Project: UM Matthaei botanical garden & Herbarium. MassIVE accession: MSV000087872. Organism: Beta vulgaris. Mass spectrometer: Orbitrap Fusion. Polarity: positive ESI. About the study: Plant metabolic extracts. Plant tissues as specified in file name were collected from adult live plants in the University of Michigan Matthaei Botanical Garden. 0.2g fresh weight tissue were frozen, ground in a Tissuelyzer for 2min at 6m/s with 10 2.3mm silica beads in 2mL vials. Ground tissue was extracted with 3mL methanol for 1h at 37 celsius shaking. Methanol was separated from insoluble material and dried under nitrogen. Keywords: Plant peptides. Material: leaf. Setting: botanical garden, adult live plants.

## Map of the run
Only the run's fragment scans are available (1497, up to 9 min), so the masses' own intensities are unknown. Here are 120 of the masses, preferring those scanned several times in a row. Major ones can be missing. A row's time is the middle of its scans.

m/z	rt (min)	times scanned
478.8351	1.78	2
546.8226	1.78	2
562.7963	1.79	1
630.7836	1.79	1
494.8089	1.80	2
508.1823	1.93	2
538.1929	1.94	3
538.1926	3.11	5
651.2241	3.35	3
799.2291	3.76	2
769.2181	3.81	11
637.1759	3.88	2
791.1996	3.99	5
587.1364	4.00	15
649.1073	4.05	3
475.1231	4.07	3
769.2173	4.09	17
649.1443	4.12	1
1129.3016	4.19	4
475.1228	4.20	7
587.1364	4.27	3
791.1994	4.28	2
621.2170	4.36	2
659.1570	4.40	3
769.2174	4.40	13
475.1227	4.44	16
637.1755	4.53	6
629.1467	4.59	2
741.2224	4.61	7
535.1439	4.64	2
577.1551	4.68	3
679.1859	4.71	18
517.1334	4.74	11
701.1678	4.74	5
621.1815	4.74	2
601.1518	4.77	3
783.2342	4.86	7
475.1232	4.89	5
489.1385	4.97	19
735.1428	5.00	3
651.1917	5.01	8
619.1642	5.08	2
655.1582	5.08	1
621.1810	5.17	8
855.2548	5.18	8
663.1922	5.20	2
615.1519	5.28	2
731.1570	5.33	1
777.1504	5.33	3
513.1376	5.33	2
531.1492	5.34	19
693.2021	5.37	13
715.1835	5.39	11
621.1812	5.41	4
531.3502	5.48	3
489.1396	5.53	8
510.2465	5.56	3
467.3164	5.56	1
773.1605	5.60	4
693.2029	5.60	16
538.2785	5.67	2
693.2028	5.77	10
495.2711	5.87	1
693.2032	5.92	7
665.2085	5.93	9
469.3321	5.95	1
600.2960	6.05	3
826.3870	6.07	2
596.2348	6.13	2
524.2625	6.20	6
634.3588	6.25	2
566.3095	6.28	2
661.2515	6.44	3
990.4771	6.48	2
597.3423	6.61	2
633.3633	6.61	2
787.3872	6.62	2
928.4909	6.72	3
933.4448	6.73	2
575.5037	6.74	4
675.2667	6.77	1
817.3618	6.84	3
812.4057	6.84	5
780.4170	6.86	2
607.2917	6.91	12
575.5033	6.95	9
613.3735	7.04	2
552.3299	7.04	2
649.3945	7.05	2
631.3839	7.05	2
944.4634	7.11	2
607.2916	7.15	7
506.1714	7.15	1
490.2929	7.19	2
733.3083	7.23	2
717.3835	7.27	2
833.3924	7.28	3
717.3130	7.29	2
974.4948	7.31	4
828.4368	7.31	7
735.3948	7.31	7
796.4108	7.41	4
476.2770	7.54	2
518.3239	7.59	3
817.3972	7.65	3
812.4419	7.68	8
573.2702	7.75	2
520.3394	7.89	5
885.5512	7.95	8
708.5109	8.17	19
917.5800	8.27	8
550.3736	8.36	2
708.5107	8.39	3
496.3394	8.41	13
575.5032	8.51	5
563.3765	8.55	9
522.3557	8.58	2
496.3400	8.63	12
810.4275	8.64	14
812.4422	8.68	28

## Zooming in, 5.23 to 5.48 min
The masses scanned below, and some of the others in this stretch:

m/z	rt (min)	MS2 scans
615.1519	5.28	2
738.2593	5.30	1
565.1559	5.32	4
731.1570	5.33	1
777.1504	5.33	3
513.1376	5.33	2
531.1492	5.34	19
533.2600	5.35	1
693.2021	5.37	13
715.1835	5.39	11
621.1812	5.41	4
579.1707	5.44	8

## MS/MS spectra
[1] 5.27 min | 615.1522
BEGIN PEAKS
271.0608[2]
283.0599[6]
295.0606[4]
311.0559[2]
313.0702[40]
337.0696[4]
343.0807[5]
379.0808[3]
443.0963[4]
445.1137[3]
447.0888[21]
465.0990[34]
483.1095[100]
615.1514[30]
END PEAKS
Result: Neutral losses: C5H8O4 to 483.1095. Candidate ion formulas, none certain: C33H27O12+ 0.14. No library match.

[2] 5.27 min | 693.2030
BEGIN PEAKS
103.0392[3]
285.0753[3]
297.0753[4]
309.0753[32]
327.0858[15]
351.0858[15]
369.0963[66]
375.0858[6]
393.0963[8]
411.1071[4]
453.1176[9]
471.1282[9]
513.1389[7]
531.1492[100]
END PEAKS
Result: Ion C32H37O17+, likely [M+H]+ of C32H36O17; structure open. Likely class: Flavonoids.
Annotated peaks:
297.0753: C17H13O5+
309.0753: C18H13O5+
327.0858: C18H15O6+
351.0858: C20H15O6+
369.0963: C20H17O7+
375.0858: C22H15O6+
393.0963: C22H17O7+
411.1071: C22H19O8+
453.1176: C24H21O9+
471.1282: C24H23O10+
513.1389: C26H25O11+
531.1492: C26H27O12+

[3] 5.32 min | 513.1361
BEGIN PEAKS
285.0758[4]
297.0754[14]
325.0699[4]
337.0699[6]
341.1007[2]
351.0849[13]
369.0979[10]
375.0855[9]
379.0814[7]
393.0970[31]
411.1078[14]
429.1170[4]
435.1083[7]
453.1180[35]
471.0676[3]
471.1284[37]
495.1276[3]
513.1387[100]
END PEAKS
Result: Ion C26H25O11+, likely [M+H]+ of C26H24O11; structure open.
Annotated peaks:
285.0758: C16H13O5+
297.0754: C17H13O5+
325.0699: C18H13O6+
337.0699: C19H13O6+
341.1007: C19H17O6+
351.0849: C20H15O6+
369.0979: C20H17O7+
375.0855: C22H15O6+
379.0814: C21H15O7+
393.0970: C22H17O7+
411.1078: C22H19O8+
429.1170: C22H21O9+
435.1083: C24H19O8+
453.1180: C24H21O9+
471.1284: C24H23O10+
495.1276: C26H23O10+
513.1387: precursor

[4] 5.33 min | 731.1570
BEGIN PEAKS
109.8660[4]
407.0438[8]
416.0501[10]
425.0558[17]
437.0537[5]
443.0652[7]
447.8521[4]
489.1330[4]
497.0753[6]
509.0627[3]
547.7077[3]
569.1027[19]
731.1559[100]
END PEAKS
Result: Elutes with scan 2, and the two masses fit one molecule, C32H36O17, as [M+H]+ there and [M+K]+ here. That would make the ion C32H36KO17+.
Annotated peaks:
407.0438: C9H20KO15+
416.0501: C18H17KO9+•
425.0558: C14H17O15+
437.0537: C10H22KO16+
443.0652: C14H19O16+
489.1330: C26H26KO7+
497.0753: C17H21O17+
731.1559: precursor

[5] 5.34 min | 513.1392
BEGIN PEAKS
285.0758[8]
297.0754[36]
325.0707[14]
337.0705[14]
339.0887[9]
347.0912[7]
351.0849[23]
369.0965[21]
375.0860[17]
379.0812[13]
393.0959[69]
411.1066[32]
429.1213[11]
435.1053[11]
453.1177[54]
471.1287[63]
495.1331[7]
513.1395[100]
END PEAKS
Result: Ion C26H25O11+, likely [M+H]+ of C26H24O11; structure open.
Annotated peaks:
285.0758: C16H13O5+
297.0754: C17H13O5+
325.0707: C18H13O6+
337.0705: C19H13O6+
347.0912: C21H15O5+
351.0849: C20H15O6+
369.0965: C20H17O7+
375.0860: C22H15O6+
379.0812: C21H15O7+
393.0959: C22H17O7+
411.1066: C22H19O8+
453.1177: C24H21O9+
471.1287: C24H23O10+
513.1395: precursor

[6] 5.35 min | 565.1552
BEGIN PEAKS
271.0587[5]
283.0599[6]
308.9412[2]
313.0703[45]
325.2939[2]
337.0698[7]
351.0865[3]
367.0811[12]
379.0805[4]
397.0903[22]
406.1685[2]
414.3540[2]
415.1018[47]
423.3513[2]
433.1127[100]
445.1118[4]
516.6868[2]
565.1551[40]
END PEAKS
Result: Ion C26H29O14+, likely [M+H]+ of C26H28O14; structure open.
Possible structures for C26H28O14 [M+H]+ (probability):
O=c1cc(-c2ccc(O)cc2)oc2c(C3OC(CO)C(O)C(O)C3OC3OCC(O)C(O)C3O)c(O)cc(O)c12, p=34%
Isovitexin 2''-O-arabinoside, O=c1cc(-c2ccc(O)cc2)oc2cc(O)c(C3OC(CO)C(O)C(O)C3OC3OCC(O)C(O)C3O)c(O)c12, p=13%
none of these, p=53%
Annotated peaks:
283.0599: C16H11O5+
313.0703: C17H13O6+
337.0698: C19H13O6+
367.0811: C20H15O7+
397.0903: C21H17O8+
415.1018: C21H19O9+
433.1127: C21H21O10+
445.1118: C22H21O10+
565.1551: precursor

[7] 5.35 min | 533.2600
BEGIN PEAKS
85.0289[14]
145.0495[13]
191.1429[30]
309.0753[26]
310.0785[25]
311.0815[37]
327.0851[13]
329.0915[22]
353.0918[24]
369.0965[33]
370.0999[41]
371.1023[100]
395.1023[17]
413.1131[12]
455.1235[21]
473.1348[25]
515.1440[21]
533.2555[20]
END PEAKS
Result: Ion formula C25H41O12+; adduct and structure open. A better scan would help confirm this.

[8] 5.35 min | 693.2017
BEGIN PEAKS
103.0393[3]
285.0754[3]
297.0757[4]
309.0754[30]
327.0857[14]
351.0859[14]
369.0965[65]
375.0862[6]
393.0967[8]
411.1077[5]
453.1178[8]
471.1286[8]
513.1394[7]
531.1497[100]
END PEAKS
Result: Ion C32H37O17+, likely [M+H]+ of C32H36O17; structure open. Likely class: Flavonoids.
Annotated peaks:
297.0757: C17H13O5+
309.0754: C18H13O5+
327.0857: C18H15O6+
351.0859: C20H15O6+
369.0965: C20H17O7+
375.0862: C22H15O6+
393.0967: C22H17O7+
411.1077: C22H19O8+
453.1178: C24H21O9+
471.1286: C24H23O10+
513.1394: C26H25O11+
531.1497: C26H27O12+

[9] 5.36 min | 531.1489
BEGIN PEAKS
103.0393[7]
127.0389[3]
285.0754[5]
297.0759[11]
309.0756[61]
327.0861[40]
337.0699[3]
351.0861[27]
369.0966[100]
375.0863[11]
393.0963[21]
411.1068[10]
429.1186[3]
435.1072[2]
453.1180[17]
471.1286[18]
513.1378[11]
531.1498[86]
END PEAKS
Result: Ion C26H27O12+, likely [M+H]+ of C26H26O12; structure open. Likely class: Flavonoids.
Annotated peaks:
103.0393: C4H7O3+
285.0754: C16H13O5+
297.0759: C17H13O5+
309.0756: C18H13O5+
327.0861: C18H15O6+
351.0861: C20H15O6+
369.0966: C20H17O7+
393.0963: C22H17O7+
411.1068: C22H19O8+
453.1180: C24H21O9+
471.1286: C24H23O10+
513.1378: C26H25O11+
531.1498: precursor

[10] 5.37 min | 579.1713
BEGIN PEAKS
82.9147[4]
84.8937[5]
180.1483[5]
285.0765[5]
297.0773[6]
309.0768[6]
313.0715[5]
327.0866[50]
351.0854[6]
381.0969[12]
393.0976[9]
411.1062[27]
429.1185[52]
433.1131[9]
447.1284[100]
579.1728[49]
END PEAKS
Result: Ion C27H31O14+, likely [M+H]+ of C27H30O14; structure open.
Annotated peaks:
285.0765: C16H13O5+
297.0773: C17H13O5+
309.0768: C18H13O5+
313.0715: C17H13O6+
327.0866: C18H15O6+
351.0854: C20H15O6+
381.0969: C21H17O7+
411.1062: C22H19O8+
429.1185: C22H21O9+
433.1131: C21H21O10+
447.1284: C22H23O10+
579.1728: precursor

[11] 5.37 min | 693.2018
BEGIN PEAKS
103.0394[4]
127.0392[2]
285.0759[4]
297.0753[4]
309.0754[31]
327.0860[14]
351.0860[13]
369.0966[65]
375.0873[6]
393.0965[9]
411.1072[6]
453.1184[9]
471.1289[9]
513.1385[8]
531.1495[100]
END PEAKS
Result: Ion C32H37O17+, likely [M+H]+ of C32H36O17; structure open. Likely class: Flavonoids.
Annotated peaks:
297.0753: C17H13O5+
309.0754: C18H13O5+
327.0860: C18H15O6+
351.0860: C20H15O6+
369.0966: C20H17O7+
375.0873: C22H15O6+
393.0965: C22H17O7+
411.1072: C22H19O8+
453.1184: C24H21O9+
471.1289: C24H23O10+
513.1385: C26H25O11+
531.1495: C26H27O12+

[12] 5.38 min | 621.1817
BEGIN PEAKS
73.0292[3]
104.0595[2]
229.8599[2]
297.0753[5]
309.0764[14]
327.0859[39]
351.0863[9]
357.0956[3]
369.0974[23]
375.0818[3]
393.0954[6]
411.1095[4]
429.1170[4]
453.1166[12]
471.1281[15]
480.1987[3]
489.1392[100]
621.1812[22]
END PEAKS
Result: Ion C29H33O15+, likely [M+H]+ of C29H32O15; structure open. Likely class: Flavonoids.
Annotated peaks:
297.0753: C17H13O5+
309.0764: C18H13O5+
327.0859: C18H15O6+
351.0863: C20H15O6+
369.0974: C20H17O7+
393.0954: C22H17O7+
429.1170: C22H21O9+
453.1166: C24H21O9+
471.1281: C24H23O10+
489.1392: C24H25O11+
621.1812: precursor

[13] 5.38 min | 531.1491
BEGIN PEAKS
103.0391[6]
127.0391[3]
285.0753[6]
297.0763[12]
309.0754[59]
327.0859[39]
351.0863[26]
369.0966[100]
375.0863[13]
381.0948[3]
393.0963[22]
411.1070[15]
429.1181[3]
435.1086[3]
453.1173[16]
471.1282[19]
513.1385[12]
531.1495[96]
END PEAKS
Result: Ion C26H27O12+, likely [M+H]+ of C26H26O12; structure open. Likely class: Flavonoids.
Annotated peaks:
103.0391: C4H7O3+
285.0753: C16H13O5+
297.0763: C17H13O5+
309.0754: C18H13O5+
327.0859: C18H15O6+
351.0863: C20H15O6+
369.0966: C20H17O7+
393.0963: C22H17O7+
411.1070: C22H19O8+
453.1173: C24H21O9+
471.1282: C24H23O10+
513.1385: C26H25O11+
531.1495: precursor

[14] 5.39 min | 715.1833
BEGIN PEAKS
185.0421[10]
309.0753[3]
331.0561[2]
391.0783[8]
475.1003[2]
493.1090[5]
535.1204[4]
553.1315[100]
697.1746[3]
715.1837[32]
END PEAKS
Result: Comes out with scan 2, and the two masses fit one molecule, C32H36O17, as [M+H]+ there and [M+Na]+ here. That would make the ion C32H36NaO17+.
Annotated peaks:
185.0421: C6H10NaO5+
391.0783: C20H16NaO7+
493.1090: C24H22NaO10+
553.1315: C26H26NaO12+
715.1837: precursor

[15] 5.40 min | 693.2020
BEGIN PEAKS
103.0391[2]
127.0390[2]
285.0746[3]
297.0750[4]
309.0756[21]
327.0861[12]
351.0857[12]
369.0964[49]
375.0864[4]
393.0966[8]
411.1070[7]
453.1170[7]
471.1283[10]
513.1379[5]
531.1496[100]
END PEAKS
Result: Ion C32H37O17+, likely [M+H]+ of C32H36O17; structure open. Likely class: Flavonoids.
Annotated peaks:
309.0756: C18H13O5+
327.0861: C18H15O6+
351.0857: C20H15O6+
369.0964: C20H17O7+
375.0864: C22H15O6+
393.0966: C22H17O7+
411.1070: C22H19O8+
453.1170: C24H21O9+
471.1283: C24H23O10+
513.1379: C26H25O11+
531.1496: C26H27O12+

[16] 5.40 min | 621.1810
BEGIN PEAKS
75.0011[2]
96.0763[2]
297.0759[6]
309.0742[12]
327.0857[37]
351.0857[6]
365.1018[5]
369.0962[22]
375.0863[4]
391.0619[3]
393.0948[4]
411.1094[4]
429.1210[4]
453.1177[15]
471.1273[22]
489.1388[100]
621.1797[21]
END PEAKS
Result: Ion C29H33O15+, likely [M+H]+ of C29H32O15; structure open. Likely class: Flavonoids.
Annotated peaks:
297.0759: C17H13O5+
327.0857: C18H15O6+
351.0857: C20H15O6+
365.1018: C21H17O6+
369.0962: C20H17O7+
411.1094: C22H19O8+
453.1177: C24H21O9+
471.1273: C24H23O10+
489.1388: C24H25O11+
621.1797: precursor

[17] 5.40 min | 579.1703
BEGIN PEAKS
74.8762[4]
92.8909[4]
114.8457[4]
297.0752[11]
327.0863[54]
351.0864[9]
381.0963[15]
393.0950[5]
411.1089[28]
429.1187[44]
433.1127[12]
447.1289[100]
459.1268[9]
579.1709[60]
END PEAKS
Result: Ion C27H31O14+, likely [M+H]+ of C27H30O14; structure open.
Annotated peaks:
297.0752: C17H13O5+
327.0863: C18H15O6+
351.0864: C20H15O6+
381.0963: C21H17O7+
411.1089: C22H19O8+
429.1187: C22H21O9+
433.1127: C21H21O10+
447.1289: C22H23O10+
459.1268: C23H23O10+
579.1709: precursor

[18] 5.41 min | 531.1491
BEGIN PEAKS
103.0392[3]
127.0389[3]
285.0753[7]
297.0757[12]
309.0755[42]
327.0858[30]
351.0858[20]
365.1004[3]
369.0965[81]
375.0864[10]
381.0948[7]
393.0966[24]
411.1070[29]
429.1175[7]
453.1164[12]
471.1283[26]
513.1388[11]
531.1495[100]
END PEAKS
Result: Ion C26H27O12+, likely [M+H]+ of C26H26O12; structure open. Likely class: Flavonoids.
Annotated peaks:
285.0753: C16H13O5+
297.0757: C17H13O5+
309.0755: C18H13O5+
327.0858: C18H15O6+
351.0858: C20H15O6+
369.0965: C20H17O7+
393.0966: C22H17O7+
411.1070: C22H19O8+
429.1175: C22H21O9+
453.1164: C24H21O9+
471.1283: C24H23O10+
513.1388: C26H25O11+
531.1495: precursor

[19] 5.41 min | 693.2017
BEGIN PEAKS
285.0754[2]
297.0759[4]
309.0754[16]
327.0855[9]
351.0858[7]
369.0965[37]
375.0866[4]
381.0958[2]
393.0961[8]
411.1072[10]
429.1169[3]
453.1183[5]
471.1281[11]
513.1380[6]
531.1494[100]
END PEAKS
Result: Ion C32H37O17+, likely [M+H]+ of C32H36O17; structure open.
Annotated peaks:
297.0759: C17H13O5+
309.0754: C18H13O5+
327.0855: C18H15O6+
351.0858: C20H15O6+
369.0965: C20H17O7+
393.0961: C22H17O7+
411.1072: C22H19O8+
453.1183: C24H21O9+
471.1281: C24H23O10+
513.1380: C26H25O11+
531.1494: C26H27O12+

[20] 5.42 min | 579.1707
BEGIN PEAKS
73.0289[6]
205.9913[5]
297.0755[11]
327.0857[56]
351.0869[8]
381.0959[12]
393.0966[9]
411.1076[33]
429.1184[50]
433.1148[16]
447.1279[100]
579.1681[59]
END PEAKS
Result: Ion C27H31O14+, likely [M+H]+ of C27H30O14; structure open.
Annotated peaks:
73.0289: C3H5O2+
297.0755: C17H13O5+
327.0857: C18H15O6+
351.0869: C20H15O6+
381.0959: C21H17O7+
411.1076: C22H19O8+
429.1184: C22H21O9+
433.1148: C21H21O10+
447.1279: C22H23O10+
579.1681: precursor

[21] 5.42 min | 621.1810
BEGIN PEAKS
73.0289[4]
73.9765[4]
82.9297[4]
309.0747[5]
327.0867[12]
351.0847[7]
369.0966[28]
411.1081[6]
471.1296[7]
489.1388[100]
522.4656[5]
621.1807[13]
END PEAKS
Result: Ion C29H33O15+, likely [M+H]+ of C29H32O15; structure open. Likely class: Flavonoids.
Annotated peaks:
73.0289: C3H5O2+
309.0747: C18H13O5+
327.0867: C18H15O6+
369.0966: C20H17O7+
411.1081: C22H19O8+
471.1296: C24H23O10+
489.1388: C24H25O11+
621.1807: precursor

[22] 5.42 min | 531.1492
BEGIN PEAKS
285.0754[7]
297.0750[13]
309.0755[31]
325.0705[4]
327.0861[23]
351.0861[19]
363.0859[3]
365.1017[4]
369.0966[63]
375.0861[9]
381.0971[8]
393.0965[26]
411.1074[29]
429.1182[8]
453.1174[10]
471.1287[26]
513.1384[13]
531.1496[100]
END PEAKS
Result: Ion C26H27O12+, likely [M+H]+ of C26H26O12; structure open. Likely class: Flavonoids.
Annotated peaks:
285.0754: C16H13O5+
297.0750: C17H13O5+
309.0755: C18H13O5+
325.0705: C18H13O6+
327.0861: C18H15O6+
351.0861: C20H15O6+
363.0859: C21H15O6+
365.1017: C21H17O6+
369.0966: C20H17O7+
381.0971: C21H17O7+
393.0965: C22H17O7+
411.1074: C22H19O8+
429.1182: C22H21O9+
453.1174: C24H21O9+
471.1287: C24H23O10+
513.1384: C26H25O11+
531.1496: precursor

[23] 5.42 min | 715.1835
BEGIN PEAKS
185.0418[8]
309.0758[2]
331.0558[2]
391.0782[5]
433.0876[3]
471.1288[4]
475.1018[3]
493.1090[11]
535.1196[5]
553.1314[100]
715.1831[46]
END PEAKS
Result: Appears at about the same time as scan 2, and together they fit one molecule, C32H36O17, as [M+H]+ there and [M+Na]+ here. So this ion is probably C32H36NaO17+.
Annotated peaks:
185.0418: C6H10NaO5+
391.0782: C20H16NaO7+
493.1090: C24H22NaO10+
535.1196: C26H24NaO11+
553.1314: C26H26NaO12+
715.1831: precursor

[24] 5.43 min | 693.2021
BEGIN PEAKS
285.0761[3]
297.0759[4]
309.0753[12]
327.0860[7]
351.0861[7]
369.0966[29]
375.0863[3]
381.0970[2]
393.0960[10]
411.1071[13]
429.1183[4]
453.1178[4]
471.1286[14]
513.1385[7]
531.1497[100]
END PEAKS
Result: Ion C32H37O17+, likely [M+H]+ of C32H36O17; structure open.
Annotated peaks:
309.0753: C18H13O5+
327.0860: C18H15O6+
351.0861: C20H15O6+
369.0966: C20H17O7+
393.0960: C22H17O7+
411.1071: C22H19O8+
453.1178: C24H21O9+
471.1286: C24H23O10+
513.1385: C26H25O11+
531.1497: C26H27O12+

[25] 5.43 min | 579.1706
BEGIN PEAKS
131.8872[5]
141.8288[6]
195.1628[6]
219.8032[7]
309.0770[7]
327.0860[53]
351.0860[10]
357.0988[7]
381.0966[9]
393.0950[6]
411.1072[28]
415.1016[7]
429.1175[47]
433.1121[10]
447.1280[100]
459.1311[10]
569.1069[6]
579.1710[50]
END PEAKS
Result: Ion C27H31O14+, likely [M+H]+ of C27H30O14; structure open.
Annotated peaks:
309.0770: C18H13O5+
327.0860: C18H15O6+
351.0860: C20H15O6+
357.0988: C19H17O7+
381.0966: C21H17O7+
411.1072: C22H19O8+
415.1016: C21H19O9+
429.1175: C22H21O9+
433.1121: C21H21O10+
447.1280: C22H23O10+
459.1311: C23H23O10+
579.1710: precursor

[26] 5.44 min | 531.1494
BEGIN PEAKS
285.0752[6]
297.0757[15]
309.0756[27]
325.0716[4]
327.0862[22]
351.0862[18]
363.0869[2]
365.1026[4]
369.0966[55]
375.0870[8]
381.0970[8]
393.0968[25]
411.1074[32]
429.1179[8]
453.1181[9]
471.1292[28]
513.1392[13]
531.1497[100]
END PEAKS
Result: Ion C26H27O12+, likely [M+H]+ of C26H26O12; structure open. Likely class: Flavonoids.
Annotated peaks:
285.0752: C16H13O5+
297.0757: C17H13O5+
309.0756: C18H13O5+
325.0716: C18H13O6+
327.0862: C18H15O6+
351.0862: C20H15O6+
363.0869: C21H15O6+
365.1026: C21H17O6+
369.0966: C20H17O7+
381.0970: C21H17O7+
393.0968: C22H17O7+
411.1074: C22H19O8+
429.1179: C22H21O9+
453.1181: C24H21O9+
471.1292: C24H23O10+
513.1392: C26H25O11+
531.1497: precursor

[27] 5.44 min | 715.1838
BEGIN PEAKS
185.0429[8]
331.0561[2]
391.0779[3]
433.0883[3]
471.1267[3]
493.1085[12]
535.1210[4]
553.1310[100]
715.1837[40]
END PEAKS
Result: Elutes with scan 2, and the two masses fit one molecule, C32H36O17, as [M+H]+ there and [M+Na]+ here. That would make the ion C32H36NaO17+.
Annotated peaks:
185.0429: C6H10NaO5+
493.1085: C24H22NaO10+
535.1210: C26H24NaO11+
553.1310: C26H26NaO12+
715.1837: precursor

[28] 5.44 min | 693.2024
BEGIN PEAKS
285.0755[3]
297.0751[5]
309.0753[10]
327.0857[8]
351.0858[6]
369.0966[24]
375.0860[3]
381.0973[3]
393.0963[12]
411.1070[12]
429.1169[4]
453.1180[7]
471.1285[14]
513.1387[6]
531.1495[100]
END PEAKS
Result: Ion C32H37O17+, likely [M+H]+ of C32H36O17; structure open. Likely class: Flavonoids.
Annotated peaks:
297.0751: C17H13O5+
309.0753: C18H13O5+
327.0857: C18H15O6+
351.0858: C20H15O6+
369.0966: C20H17O7+
393.0963: C22H17O7+
411.1070: C22H19O8+
453.1180: C24H21O9+
471.1285: C24H23O10+
513.1387: C26H25O11+
531.1495: C26H27O12+

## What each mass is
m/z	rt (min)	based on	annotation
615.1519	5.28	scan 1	unknown
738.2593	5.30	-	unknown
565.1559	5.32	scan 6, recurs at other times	probably C26H28O14 [M+H]+ (perhaps background, or a peak's tail)
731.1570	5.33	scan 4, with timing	probably [M+K]+ of the molecule that gives 693.2021 (C32H36O17)
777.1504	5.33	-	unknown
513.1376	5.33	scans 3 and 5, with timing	probably [M+H-H2O]+ of the molecule that gives 531.1492 (C26H26O12)
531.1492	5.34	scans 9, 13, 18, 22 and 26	probably C26H26O12 [M+H]+
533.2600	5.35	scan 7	probably C25H41O12+
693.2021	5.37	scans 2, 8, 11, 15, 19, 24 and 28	probably C32H36O17 [M+H]+
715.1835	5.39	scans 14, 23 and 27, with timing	probably [M+Na]+ of the molecule that gives 693.2021 (C32H36O17)
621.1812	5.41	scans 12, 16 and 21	probably C29H32O15 [M+H]+
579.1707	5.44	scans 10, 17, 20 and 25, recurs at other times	probably C27H30O14 [M+H]+ (perhaps background, or a peak's tail)

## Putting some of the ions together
- At 5.34 min, 2 masses probably come from one molecule, C26H26O12: 531.1492 [M+H]+ and 513.1376 [M+H-H2O]+.
- At 5.37 min, 3 masses probably come from one molecule, C32H36O17: 693.2021 [M+H]+, 715.1835 [M+Na]+ and 731.1570 [M+K]+.